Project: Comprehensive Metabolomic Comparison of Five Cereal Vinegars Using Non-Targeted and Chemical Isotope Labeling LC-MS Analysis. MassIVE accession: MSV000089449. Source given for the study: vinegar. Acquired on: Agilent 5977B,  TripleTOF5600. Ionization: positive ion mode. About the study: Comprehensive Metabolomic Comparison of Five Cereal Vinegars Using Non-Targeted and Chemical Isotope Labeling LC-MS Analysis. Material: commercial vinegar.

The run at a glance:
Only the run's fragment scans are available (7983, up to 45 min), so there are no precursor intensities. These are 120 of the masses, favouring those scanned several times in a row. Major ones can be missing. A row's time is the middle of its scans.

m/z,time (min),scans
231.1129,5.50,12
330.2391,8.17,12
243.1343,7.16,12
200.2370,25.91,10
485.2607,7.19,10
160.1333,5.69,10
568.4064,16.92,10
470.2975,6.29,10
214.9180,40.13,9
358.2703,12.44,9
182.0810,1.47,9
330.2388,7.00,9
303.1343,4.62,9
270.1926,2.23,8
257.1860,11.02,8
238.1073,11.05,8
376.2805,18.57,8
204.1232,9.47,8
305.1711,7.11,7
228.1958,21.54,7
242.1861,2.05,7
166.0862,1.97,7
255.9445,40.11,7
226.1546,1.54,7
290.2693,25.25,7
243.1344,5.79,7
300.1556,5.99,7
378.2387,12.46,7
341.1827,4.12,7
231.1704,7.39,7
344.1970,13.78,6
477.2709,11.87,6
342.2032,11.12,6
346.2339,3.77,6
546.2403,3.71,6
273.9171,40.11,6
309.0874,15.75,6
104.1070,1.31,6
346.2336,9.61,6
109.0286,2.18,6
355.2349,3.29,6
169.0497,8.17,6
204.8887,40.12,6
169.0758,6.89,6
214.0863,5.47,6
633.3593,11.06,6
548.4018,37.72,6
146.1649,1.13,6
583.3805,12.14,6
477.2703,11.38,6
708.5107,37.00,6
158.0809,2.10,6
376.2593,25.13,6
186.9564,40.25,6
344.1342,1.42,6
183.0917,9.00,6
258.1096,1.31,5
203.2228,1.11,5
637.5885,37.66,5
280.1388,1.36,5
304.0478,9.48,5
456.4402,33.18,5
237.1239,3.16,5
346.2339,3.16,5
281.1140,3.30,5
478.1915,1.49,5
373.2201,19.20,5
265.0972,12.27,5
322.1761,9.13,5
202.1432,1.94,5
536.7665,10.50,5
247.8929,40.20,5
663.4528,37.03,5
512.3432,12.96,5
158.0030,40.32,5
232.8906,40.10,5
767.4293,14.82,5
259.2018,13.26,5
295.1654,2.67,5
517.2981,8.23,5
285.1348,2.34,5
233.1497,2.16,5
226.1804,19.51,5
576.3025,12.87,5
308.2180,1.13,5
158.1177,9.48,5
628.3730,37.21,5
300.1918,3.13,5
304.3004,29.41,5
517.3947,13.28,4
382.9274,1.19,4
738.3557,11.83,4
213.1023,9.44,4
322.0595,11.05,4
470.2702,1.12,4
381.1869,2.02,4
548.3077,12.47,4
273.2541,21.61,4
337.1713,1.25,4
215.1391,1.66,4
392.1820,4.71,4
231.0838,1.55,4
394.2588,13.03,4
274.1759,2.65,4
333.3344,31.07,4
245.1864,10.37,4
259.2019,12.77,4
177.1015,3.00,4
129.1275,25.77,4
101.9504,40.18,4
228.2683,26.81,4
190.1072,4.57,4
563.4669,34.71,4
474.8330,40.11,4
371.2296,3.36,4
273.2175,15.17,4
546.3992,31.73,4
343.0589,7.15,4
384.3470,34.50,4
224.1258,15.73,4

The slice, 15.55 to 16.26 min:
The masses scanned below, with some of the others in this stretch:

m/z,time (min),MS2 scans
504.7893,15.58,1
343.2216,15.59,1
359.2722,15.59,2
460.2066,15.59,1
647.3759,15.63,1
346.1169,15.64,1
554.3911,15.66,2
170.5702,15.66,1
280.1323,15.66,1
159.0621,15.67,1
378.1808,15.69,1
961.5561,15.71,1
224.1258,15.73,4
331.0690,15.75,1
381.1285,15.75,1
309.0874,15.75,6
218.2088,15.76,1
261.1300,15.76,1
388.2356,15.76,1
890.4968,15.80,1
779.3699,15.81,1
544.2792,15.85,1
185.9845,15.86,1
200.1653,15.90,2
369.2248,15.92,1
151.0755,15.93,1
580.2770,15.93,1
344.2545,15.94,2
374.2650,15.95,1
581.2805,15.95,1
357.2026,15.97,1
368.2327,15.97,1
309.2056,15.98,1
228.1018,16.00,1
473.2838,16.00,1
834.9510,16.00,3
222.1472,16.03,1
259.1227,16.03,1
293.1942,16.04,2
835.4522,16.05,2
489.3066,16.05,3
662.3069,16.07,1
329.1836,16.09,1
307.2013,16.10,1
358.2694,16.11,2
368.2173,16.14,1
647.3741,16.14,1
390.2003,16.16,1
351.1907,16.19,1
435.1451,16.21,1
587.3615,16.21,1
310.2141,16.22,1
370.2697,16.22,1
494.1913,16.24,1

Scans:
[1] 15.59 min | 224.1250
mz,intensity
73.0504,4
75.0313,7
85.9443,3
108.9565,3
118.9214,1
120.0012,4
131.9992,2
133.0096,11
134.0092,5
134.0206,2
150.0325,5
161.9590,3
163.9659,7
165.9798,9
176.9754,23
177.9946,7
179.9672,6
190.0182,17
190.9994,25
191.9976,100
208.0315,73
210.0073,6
The ion is C10H19NNaO3+. This ion alone may not settle the call. Some main peaks are unassigned, so the spectrum may be mixed.

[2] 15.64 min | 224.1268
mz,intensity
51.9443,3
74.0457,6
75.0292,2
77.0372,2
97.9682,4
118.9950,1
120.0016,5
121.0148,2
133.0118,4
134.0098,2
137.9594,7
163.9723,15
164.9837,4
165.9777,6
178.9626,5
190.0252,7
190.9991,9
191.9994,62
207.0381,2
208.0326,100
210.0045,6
The ion is C10H19NNaO3+. This ion alone may not settle the call. Some main peaks are unassigned, so the spectrum may be mixed.

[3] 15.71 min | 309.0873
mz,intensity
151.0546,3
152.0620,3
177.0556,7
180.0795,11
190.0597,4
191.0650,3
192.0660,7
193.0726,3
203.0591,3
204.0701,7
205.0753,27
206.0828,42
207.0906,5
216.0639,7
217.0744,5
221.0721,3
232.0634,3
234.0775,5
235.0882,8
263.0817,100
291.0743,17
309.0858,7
Tentatively Flazin, O=C(O)c1cc2c([nH]c3ccccc32)c(-c2ccc(CO)o2)n1 (C17H12N2O4, [M+H]+).
Peak assignments:
m/z 309.0858 precursor
m/z 263.0817 C16H11N2O2+ (CH2O2 lost)
m/z 235.0882 C15H11N2O+ (C2H2O3 lost)
m/z 207.0906 C14H11N2+
m/z 205.0753 C14H9N2+
m/z 177.0556 C10H9O3+
Chance of each structure for C17H12N2O4 [M+H]+:
Flazin, O=C(O)c1cc2c([nH]c3ccccc32)c(-c2ccc(CO)o2)n1, p=0.51
O=C1c2ncccc2-c2[nH]c(=O)c3cc(CO)c(CO)cc3c21, p=0.03
none of these, p=0.46

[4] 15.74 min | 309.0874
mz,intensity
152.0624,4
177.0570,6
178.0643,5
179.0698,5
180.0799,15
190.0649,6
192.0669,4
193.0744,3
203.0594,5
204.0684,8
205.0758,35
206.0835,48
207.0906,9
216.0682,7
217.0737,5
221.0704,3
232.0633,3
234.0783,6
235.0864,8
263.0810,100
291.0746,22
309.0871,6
Tentatively Flazin, O=C(O)c1cc2c([nH]c3ccccc32)c(-c2ccc(CO)o2)n1 (C17H12N2O4, [M+H]+).
Peak assignments:
m/z 309.0871 precursor
m/z 263.0810 C16H11N2O2+ (CH2O2 lost)
m/z 235.0864 C15H11N2O+ (C2H2O3 lost)
m/z 207.0906 C14H11N2+
m/z 206.0835 C14H10N2+•
m/z 205.0758 C14H9N2+
m/z 190.0649 C14H8N+
m/z 180.0799 C13H10N+
m/z 178.0643 C13H8N+
Chance of each structure for C17H12N2O4 [M+H]+:
Flazin, O=C(O)c1cc2c([nH]c3ccccc32)c(-c2ccc(CO)o2)n1, p=0.52
O=C1c2ncccc2-c2[nH]c(=O)c3cc(CO)c(CO)cc3c21, p=0.03
none of these, p=0.45

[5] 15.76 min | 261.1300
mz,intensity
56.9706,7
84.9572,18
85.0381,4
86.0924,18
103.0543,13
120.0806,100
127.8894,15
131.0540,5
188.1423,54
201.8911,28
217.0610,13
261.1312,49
Small ions: 103.0543 C8H7+.

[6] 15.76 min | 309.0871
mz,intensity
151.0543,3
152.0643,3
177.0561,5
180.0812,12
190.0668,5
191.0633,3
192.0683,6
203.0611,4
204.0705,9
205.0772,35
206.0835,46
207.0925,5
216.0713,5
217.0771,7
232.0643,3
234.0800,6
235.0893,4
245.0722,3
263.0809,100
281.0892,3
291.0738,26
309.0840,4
Tentatively Flazin, O=C(O)c1cc2c([nH]c3ccccc32)c(-c2ccc(CO)o2)n1 (C17H12N2O4, [M+H]+).
Peak assignments:
m/z 309.0840 precursor
m/z 263.0809 C16H11N2O2+ (CH2O2 lost)
m/z 217.0771 C15H9N2+ (C2H4O4 lost)
m/z 207.0925 C14H11N2+
m/z 206.0835 C14H10N2+•
m/z 205.0772 C14H9N2+
m/z 190.0668 C14H8N+
m/z 180.0812 C13H10N+
m/z 177.0561 C10H9O3+
Chance of each structure for C17H12N2O4 [M+H]+:
Flazin, O=C(O)c1cc2c([nH]c3ccccc32)c(-c2ccc(CO)o2)n1, p=0.51
O=C1c2ncccc2-c2[nH]c(=O)c3cc(CO)c(CO)cc3c21, p=0.03
none of these, p=0.46

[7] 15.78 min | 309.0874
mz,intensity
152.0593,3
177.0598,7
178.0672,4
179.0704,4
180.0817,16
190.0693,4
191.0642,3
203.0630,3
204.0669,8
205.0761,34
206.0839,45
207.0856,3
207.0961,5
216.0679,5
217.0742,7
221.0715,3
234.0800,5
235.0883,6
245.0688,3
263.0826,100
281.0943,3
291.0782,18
Tentatively Flazin, O=C(O)c1cc2c([nH]c3ccccc32)c(-c2ccc(CO)o2)n1 (C17H12N2O4, [M+H]+).
Peak assignments:
m/z 291.0782 C17H11N2O3+ (H2O lost)
m/z 263.0826 C16H11N2O2+ (CH2O2 lost)
m/z 235.0883 C15H11N2O+ (C2H2O3 lost)
m/z 206.0839 C14H10N2+•
m/z 205.0761 C14H9N2+
m/z 204.0669 C11H10NO3+
m/z 180.0817 C13H10N+
Chance of each structure for C17H12N2O4 [M+H]+:
Flazin, O=C(O)c1cc2c([nH]c3ccccc32)c(-c2ccc(CO)o2)n1, p=0.52
O=C1c2ncccc2-c2[nH]c(=O)c3cc(CO)c(CO)cc3c21, p=0.03
none of these, p=0.45

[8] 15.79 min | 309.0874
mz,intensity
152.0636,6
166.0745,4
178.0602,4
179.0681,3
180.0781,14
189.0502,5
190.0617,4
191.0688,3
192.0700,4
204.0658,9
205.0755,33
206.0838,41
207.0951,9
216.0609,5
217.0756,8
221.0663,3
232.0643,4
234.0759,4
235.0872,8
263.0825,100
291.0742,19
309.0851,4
Tentatively Flazin, O=C(O)c1cc2c([nH]c3ccccc32)c(-c2ccc(CO)o2)n1 (C17H12N2O4, [M+H]+).
Peak assignments:
m/z 309.0851 precursor
m/z 263.0825 C16H11N2O2+ (CH2O2 lost)
m/z 235.0872 C15H11N2O+ (C2H2O3 lost)
m/z 217.0756 C15H9N2+ (C2H4O4 lost)
m/z 206.0838 C14H10N2+•
m/z 205.0755 C14H9N2+
m/z 204.0658 C11H10NO3+
Chance of each structure for C17H12N2O4 [M+H]+:
Flazin, O=C(O)c1cc2c([nH]c3ccccc32)c(-c2ccc(CO)o2)n1, p=0.51
O=C1c2ncccc2-c2[nH]c(=O)c3cc(CO)c(CO)cc3c21, p=0.03
none of these, p=0.46

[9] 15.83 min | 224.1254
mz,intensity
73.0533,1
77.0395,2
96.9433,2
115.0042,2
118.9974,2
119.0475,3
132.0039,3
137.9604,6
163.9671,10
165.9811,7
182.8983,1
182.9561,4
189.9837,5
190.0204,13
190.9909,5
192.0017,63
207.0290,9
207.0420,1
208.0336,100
Ion formula probably C10H19NNaO3+. This ion alone may not settle the call. Some main peaks are unassigned, so the spectrum may be mixed.

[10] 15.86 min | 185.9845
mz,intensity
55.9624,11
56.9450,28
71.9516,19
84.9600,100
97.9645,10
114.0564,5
Likely inorganic or metal-containing ion.

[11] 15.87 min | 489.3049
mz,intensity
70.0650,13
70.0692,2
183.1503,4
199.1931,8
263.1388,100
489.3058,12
Ion formula probably C26H41N4O5+.
Peak assignments:
m/z 489.3058 precursor
m/z 263.1388 C14H19N2O3+
m/z 199.1931 C10H23N4+
m/z 70.0650 C4H8N+

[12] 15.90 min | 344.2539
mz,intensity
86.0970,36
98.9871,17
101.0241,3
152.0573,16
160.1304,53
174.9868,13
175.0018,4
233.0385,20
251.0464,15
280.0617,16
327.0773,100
Ion formula probably C17H34N3O4+. This scan alone may not settle the call. Some main peaks are unassigned, so the spectrum may be mixed.

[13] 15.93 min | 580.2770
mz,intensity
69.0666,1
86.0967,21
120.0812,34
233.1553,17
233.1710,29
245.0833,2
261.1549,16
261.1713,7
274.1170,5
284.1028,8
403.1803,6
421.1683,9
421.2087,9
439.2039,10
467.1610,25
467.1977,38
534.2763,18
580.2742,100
Small ions: 120.0812 C8H10N+, 86.0967 C5H12N+. Commonly read as 120.0812 (phenylalanine immonium), 86.0967 (leucine or isoleucine immonium), though other structures fit.

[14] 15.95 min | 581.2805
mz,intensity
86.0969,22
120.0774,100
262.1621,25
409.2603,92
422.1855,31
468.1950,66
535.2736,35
Neutral losses: CH2O2 to 535.2736. Small ions: 86.0969 C5H12N+. Commonly read as 86.0969 (leucine or isoleucine immonium), though other structures fit.

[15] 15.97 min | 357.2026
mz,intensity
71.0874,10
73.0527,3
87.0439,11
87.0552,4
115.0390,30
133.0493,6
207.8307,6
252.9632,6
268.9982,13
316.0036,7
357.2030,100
Small ions: 115.0390 C5H7O3+, 87.0552 C3H7N2O+, 87.0439 C4H7O2+.

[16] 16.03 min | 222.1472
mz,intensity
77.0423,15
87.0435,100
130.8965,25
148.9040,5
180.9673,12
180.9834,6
Candidate ion formulas, none certain: C13H20NO2+ 0.16. Small ions: 87.0435 C4H7O2+.

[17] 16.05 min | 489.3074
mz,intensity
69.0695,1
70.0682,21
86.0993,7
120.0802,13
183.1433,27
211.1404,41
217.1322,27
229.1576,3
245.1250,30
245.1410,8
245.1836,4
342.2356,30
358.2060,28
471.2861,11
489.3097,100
Ion C26H41N4O5+, likely [M+H]+ of C26H40N4O5; structure open.
Peak assignments:
m/z 489.3097 precursor
m/z 358.2060 C24H26N2O+•
m/z 245.1410 C13H17N4O+
m/z 245.1250 C9H17N4O4+
m/z 211.1404 C6H19N4O4+
m/z 120.0802 C8H10N+

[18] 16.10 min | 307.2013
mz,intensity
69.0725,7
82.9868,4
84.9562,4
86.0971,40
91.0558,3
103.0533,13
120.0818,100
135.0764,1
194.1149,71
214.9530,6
Ion C17H27N2O3+, likely [M+H]+ of C17H26N2O3; structure open.
Peak assignments:
m/z 120.0818 C8H10N+
m/z 103.0533 C8H7+
m/z 86.0971 C5H12N+
Chance of each structure for C17H26N2O3 [M+H]+:
CCOC(=O)C(Cc1ccccc1)NC(=O)C(N)CC(C)C, p=0.07
CCOC(=O)C(Cc1ccccc1)NC(=O)C(N)C(C)CC (in silico), p=0.06
none of these, p=0.87

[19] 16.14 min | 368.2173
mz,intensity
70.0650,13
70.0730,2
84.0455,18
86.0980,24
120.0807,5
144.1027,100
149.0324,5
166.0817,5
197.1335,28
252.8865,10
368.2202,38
Ion C18H30N3O5+, likely [M+H]+ of C18H29N3O5; structure open.
Peak assignments:
m/z 368.2202 precursor
m/z 197.1335 C15H17+
m/z 166.0817 C4H12N3O4+
m/z 144.1027 C7H14NO2+
m/z 120.0807 C8H10N+
m/z 84.0455 C4H6NO+
m/z 70.0650 C4H8N+
Chance of each structure for C18H29N3O5 [M+H]+:
CCOC(=O)C1CCCN1C(=O)C(NC(=O)C1CCC(=O)N1)C(C)CC (in silico), p=0.10
none of these, p=0.90

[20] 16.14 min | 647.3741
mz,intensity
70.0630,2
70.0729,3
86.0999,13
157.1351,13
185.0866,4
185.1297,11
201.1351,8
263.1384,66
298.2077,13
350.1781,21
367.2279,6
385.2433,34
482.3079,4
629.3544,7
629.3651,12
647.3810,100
Candidate ion formulas, none certain: C35H55N2O7S+ 0.08. Neutral losses: H2O to 629.3651.

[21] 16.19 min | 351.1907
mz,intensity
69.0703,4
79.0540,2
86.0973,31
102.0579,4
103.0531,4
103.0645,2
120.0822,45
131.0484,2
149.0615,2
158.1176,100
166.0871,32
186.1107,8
Ion C18H27N2O5+, likely [M+H]+ of C18H26N2O5; structure open.
Peak assignments:
m/z 166.0871 C9H12NO2+
m/z 158.1176 C8H16NO2+
m/z 120.0822 C8H10N+
m/z 86.0973 C5H12N+
Chance of each structure for C18H26N2O5 [M+H]+:
CCC(C)C(NC(=O)C(C)O)C(=O)NC(Cc1ccccc1)C(=O)O (in silico), p=0.15
CC(C)CC(NC(=O)C(C)O)C(=O)NC(Cc1ccccc1)C(=O)O (in silico), p=0.03
none of these, p=0.82

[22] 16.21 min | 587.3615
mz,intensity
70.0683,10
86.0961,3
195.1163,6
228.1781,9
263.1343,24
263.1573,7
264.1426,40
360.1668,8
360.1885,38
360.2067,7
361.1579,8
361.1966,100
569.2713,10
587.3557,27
[M+H]+ of C31H47N5O6; a weak lead is CC(C)CC(N)C(=O)NC(CC(C)C)C(=O)N1CCCC1C(=O)N1CCCC1C(=O)NC(Cc1ccccc1)C(=O)O or something close to it. What was isolated is the M+1 isotope of that ion.

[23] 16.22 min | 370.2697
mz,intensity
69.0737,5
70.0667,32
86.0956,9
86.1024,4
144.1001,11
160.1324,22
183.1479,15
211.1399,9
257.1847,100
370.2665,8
Ion C19H36N3O4+, likely [M+H]+ of C19H35N3O4; structure open. Likely class: Carboxylic acids and derivatives.
Peak assignments:
m/z 370.2665 precursor
m/z 257.1847 C13H25N2O3+
m/z 160.1324 C8H18NO2+
m/z 86.0956 C5H12N+

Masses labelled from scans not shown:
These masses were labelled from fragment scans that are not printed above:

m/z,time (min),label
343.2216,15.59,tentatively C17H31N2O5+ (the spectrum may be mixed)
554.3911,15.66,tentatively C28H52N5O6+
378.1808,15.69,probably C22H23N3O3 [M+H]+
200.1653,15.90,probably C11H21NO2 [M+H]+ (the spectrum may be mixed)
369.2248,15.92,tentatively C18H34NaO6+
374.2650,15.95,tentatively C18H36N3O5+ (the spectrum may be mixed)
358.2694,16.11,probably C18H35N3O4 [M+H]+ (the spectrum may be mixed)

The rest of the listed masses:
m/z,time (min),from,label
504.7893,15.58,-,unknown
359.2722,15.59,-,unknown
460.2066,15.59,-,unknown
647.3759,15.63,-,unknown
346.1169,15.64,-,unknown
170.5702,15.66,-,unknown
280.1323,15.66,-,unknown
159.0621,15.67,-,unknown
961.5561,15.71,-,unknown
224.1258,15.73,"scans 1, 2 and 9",probably C10H19NNaO3+ (the spectrum may be mixed)
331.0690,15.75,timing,probably [M+Na]+ of the molecule that gives 309.0874 (tentatively Flazin)
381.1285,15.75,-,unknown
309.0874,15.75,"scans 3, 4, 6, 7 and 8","tentatively Flazin, C17H12N2O4 [M+H]+"
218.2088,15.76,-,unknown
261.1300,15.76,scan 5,unknown
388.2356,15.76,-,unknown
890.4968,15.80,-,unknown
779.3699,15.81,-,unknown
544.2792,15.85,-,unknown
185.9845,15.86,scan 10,probably an inorganic or metal-containing ion
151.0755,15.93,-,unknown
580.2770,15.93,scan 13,unknown
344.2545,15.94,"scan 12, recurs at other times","tentatively C17H34N3O4+ (the spectrum may be mixed) (perhaps background, or a peak's tail)"
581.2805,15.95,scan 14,unknown
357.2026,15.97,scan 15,unknown
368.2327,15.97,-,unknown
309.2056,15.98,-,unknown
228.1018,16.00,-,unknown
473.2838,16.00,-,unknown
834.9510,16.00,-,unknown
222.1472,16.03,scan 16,unknown
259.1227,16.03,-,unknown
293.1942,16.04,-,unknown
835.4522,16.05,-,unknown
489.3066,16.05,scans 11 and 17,probably C26H40N4O5 [M+H]+
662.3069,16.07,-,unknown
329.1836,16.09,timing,probably [M+Na]+ of the molecule that gives 307.2013 (C17H26N2O3)
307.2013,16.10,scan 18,probably C17H26N2O3 [M+H]+
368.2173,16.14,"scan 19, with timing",probably [M+NH4]+ of the molecule that gives 351.1907 (C18H26N2O5)
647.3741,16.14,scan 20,unknown
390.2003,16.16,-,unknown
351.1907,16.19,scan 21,probably C18H26N2O5 [M+H]+
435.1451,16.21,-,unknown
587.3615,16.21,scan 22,perhaps an isotope peak of C31H48N5O6+
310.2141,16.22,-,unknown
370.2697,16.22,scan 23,probably C19H35N3O4 [M+H]+
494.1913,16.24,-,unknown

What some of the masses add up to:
- At 15.75 min, 2 masses probably come from one molecule, tentatively Flazin (C17H12N2O4): 309.0874 [M+H]+ and 331.0690 [M+Na]+.
- At 16.10 min, 2 masses probably come from one molecule, C17H26N2O3: 307.2013 [M+H]+ and 329.1836 [M+Na]+.
- At 16.19 min, 2 masses probably come from one molecule, C18H26N2O5: 351.1907 [M+H]+ and 368.2173 [M+NH4]+.